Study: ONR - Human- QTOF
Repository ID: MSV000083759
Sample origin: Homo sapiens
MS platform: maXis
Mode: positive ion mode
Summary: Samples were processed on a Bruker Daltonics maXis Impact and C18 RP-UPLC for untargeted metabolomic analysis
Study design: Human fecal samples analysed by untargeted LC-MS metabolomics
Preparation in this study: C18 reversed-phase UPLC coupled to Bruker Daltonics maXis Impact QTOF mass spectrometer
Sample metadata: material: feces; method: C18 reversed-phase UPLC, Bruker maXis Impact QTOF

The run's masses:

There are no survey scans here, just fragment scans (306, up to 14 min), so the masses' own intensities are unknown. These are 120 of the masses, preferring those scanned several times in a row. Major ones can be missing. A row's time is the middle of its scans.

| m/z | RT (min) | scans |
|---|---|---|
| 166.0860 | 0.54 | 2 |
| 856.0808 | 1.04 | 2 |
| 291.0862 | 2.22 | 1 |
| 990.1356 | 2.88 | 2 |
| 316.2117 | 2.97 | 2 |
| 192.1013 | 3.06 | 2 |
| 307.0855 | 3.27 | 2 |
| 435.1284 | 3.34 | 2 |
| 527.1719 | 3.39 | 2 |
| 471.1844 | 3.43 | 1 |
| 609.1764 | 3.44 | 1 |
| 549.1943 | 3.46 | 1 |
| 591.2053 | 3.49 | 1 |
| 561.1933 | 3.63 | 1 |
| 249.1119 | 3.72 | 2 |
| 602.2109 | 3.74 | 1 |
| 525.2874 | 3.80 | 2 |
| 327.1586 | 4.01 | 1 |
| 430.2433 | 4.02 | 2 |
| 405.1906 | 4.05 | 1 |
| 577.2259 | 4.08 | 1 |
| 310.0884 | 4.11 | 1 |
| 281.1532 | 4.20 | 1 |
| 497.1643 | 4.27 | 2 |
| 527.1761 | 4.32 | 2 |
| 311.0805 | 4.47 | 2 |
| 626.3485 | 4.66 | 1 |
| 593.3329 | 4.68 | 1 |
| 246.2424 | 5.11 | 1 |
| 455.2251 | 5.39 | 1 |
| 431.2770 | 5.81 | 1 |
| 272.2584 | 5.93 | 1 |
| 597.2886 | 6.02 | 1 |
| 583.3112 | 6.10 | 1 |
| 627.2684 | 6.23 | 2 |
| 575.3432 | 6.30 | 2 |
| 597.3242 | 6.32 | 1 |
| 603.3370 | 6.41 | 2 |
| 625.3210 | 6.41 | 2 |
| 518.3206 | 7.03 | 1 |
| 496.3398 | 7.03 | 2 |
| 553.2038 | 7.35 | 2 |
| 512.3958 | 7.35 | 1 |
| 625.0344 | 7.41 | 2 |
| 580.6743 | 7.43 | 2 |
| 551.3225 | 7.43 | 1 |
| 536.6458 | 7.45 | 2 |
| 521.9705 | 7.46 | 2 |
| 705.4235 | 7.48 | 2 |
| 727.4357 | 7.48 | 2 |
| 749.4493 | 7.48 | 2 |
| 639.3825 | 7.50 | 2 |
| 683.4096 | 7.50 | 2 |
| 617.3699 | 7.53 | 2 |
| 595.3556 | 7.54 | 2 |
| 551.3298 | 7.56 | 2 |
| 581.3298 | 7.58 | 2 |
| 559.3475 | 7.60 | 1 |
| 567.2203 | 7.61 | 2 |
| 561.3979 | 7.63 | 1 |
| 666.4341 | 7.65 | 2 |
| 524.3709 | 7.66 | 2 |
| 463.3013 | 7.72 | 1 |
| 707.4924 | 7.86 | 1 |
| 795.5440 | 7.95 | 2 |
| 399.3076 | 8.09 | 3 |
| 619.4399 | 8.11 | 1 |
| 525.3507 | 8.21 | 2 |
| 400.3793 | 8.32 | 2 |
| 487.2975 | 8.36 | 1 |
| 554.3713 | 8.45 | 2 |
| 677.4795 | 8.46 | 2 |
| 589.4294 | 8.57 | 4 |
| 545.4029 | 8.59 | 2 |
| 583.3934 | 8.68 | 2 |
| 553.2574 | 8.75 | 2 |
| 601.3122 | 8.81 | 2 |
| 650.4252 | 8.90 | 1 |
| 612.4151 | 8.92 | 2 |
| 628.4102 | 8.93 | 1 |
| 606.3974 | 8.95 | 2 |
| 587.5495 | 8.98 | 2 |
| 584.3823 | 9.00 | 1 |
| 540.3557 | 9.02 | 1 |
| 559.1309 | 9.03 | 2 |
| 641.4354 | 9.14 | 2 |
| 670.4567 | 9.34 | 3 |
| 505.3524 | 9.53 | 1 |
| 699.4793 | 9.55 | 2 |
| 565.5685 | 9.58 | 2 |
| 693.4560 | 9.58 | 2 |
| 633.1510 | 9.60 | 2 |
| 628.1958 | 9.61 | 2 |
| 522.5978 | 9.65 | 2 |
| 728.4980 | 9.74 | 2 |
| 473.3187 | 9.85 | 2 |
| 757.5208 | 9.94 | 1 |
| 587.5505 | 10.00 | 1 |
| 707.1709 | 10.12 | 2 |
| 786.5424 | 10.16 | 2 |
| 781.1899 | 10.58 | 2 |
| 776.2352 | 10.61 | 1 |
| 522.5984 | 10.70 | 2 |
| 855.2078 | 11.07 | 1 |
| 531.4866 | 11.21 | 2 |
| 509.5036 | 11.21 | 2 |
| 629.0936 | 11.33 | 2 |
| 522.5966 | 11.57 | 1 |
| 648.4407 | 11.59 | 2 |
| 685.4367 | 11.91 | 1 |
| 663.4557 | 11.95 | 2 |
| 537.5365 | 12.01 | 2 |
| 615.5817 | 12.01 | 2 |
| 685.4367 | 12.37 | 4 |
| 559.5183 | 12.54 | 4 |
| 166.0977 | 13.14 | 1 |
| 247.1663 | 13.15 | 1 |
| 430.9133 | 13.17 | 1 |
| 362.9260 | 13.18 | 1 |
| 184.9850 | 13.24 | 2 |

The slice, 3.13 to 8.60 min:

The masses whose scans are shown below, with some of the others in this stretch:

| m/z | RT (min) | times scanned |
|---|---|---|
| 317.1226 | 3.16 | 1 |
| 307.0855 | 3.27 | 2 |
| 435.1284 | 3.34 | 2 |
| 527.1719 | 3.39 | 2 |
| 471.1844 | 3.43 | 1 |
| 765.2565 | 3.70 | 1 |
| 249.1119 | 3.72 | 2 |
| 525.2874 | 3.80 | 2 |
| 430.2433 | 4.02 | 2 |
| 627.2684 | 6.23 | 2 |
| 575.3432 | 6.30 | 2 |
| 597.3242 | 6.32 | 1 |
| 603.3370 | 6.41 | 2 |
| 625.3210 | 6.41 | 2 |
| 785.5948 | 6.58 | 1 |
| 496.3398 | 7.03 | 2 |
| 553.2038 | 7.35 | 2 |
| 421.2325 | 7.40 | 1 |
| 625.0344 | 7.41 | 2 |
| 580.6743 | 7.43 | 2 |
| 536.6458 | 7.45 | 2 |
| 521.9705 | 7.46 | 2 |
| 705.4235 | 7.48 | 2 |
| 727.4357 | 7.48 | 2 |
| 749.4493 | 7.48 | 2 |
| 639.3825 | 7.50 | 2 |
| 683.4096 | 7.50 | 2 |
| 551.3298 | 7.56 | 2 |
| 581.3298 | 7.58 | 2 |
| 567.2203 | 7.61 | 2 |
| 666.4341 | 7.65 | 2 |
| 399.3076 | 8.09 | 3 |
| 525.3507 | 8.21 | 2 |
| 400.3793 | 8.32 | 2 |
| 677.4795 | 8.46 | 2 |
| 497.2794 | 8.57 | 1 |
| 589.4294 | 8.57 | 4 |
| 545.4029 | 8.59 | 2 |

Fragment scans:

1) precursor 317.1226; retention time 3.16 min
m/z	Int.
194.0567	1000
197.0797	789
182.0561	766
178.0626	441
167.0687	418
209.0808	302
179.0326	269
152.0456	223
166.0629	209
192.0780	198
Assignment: Ion formula C14H21O8+; adduct and structure open. A better scan would help confirm this.

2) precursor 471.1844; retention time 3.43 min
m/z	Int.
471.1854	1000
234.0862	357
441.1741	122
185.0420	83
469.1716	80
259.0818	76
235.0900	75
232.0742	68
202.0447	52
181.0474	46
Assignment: C20H32NaO11+; most likely C20H32O11 as [M+Na]+. No structure assigned. (p = 0.89).
Annotated peaks: 471.1854 C20H32NaO11+ (precursor) | 441.1741 C19H30NaO10+ loss of CH2O | 259.0818 C11H15O7+ | 234.0862 C11H15NaO4+• | 185.0420 C6H10NaO5+ | 181.0474 C7H10NaO4+
Ranked candidates for C20H32O11 [M+Na]+: COc1cc(OC(CO)COC2OC(CO)C(O)C(O)C2O)c(OC)cc1CCCO: 0.28 | COc1cc(CCCO)cc(OC)c1OC(CO)COC1OC(CO)C(O)C(O)C1O (in silico): 0.12 | not listed: 0.60

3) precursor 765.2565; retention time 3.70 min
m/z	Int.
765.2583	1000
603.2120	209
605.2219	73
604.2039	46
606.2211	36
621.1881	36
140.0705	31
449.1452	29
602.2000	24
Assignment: [M+Na]+ of C34H46O18; a weak lead is Eleutheroside E, COc1cc(C2OCC3C(c4cc(OC)c(OC5OC(CO)C(O)C(O)C5O)c(OC)c4)OCC23)cc(OC)c1OC1OC(CO)C(O)C(O)C1O or something close to it. (p = 0.55). Likely class: Lignan glycosides.
Annotated peaks: 765.2583 C34H46NaO18+ (precursor) | 449.1452 C22H25O10+

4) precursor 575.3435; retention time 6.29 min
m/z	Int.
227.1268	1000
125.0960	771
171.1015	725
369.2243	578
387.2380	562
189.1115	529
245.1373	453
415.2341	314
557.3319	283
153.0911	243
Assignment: Best ion formula, uncertain: C29H51O11+.
Annotated peaks: 557.3319 C29H49O10+ loss of H2O | 415.2341 C21H35O8+ | 387.2380 C20H35O7+ | 245.1373 C12H21O5+ | 227.1268 C12H19O4+ | 189.1115 C9H17O4+ | 171.1015 C9H15O3+ | 153.0911 C9H13O2+ | 125.0960 C8H13O+

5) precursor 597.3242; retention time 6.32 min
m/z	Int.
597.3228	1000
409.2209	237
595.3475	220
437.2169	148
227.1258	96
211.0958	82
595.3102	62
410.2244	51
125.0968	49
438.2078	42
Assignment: Best ion formula, uncertain: C29H50NaO11+.
Annotated peaks: 597.3228 C29H50NaO11+ (precursor) | 227.1258 C10H20NaO4+ | 211.0958 C11H15O4+ | 125.0968 C8H13O+

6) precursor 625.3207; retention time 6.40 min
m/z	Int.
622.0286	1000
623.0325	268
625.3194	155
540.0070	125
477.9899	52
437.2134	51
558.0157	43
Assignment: Best ion formula, uncertain: C30H50NaO12+. A better scan would help confirm this. Some main peaks are unassigned, so the spectrum may be mixed.

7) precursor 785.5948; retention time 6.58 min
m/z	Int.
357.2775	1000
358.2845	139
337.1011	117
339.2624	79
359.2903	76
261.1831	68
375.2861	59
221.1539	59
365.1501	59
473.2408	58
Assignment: Ion formula C48H81O8+; adduct and structure open. A better scan would help confirm this. (p = 0.95).
Annotated peaks: 357.2775 C24H37O2+ | 221.1539 C14H21O2+

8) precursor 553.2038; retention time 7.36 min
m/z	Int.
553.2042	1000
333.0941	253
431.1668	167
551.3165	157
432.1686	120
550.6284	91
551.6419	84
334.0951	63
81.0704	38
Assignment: Best ion formula, uncertain: C28H34NaO10+. A better scan would help confirm this.

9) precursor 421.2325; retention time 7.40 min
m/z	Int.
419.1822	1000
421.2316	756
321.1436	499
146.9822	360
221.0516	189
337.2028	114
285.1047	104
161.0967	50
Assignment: Ion formula C18H39NaO7P+; adduct and structure open.

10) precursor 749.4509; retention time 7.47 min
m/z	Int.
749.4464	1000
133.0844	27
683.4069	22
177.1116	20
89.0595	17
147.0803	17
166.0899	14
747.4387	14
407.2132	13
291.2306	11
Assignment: Best ion formula, uncertain: C41H65O12+. A better scan would help confirm this.

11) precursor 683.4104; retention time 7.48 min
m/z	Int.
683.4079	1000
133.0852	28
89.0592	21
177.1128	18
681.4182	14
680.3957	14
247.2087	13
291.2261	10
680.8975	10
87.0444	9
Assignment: Fragments with one fitting formula: 89.0592 C4H9O2+, 87.0444 C4H7O2+. Possible markers: 89.0592 (polyethylene glycol unit).

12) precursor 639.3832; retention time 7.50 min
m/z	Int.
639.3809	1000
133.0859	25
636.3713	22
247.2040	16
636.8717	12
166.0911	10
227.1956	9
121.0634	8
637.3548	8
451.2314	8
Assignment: Fragments with one fitting formula: 133.0859 C6H13O3+. Possible markers: 133.0859 (polyethylene glycol unit).

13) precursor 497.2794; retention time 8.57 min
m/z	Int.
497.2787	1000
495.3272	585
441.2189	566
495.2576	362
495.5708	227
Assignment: Best ion formula, uncertain: C28H43NaO4P+. This ion alone may not settle the call.

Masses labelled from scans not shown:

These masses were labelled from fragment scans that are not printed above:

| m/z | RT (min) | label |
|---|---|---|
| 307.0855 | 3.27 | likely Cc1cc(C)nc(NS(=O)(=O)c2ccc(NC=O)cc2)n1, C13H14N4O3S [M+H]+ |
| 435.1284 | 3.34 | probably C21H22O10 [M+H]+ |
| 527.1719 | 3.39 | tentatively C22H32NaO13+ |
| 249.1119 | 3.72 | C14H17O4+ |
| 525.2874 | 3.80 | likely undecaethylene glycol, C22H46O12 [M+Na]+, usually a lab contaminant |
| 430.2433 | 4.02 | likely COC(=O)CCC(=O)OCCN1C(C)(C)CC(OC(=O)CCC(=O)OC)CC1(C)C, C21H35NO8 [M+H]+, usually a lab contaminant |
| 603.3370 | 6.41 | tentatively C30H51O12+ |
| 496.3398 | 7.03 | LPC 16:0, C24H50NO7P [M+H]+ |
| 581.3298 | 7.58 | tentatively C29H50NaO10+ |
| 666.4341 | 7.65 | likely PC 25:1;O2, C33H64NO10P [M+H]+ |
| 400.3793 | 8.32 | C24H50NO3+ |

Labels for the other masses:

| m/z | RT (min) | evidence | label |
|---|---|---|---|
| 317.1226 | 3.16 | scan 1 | probably C14H21O8+ |
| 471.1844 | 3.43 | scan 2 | probably C20H32O11 [M+Na]+ |
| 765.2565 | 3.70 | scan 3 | tentatively Eleutheroside E or an isomer, C34H46O18 [M+Na]+ |
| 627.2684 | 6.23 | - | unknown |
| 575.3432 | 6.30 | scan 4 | tentatively C29H51O11+ |
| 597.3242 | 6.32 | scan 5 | tentatively C29H50NaO11+ |
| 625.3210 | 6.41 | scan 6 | tentatively C30H50NaO12+ (the spectrum may be mixed) |
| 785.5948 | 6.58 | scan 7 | probably C48H81O8+ |
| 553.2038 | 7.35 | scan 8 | tentatively C28H34NaO10+ |
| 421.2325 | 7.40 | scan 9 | probably C18H39NaO7P+ |
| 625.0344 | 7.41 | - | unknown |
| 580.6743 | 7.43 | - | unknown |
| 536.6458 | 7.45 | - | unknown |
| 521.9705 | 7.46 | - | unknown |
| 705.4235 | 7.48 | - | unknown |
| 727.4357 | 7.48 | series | probably an ethoxylated polymer, in a series with steps of C2H4O |
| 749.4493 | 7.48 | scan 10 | tentatively C41H65O12+ |
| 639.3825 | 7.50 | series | probably an ethoxylated polymer, in a series with steps of C2H4O |
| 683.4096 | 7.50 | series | probably an ethoxylated polymer, in a series with steps of C2H4O |
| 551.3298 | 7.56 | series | probably an ethoxylated polymer, in a series with steps of C2H4O |
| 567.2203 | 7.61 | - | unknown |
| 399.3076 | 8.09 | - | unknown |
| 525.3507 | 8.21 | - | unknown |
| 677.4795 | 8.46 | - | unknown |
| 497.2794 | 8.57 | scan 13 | tentatively C28H43NaO4P+ |
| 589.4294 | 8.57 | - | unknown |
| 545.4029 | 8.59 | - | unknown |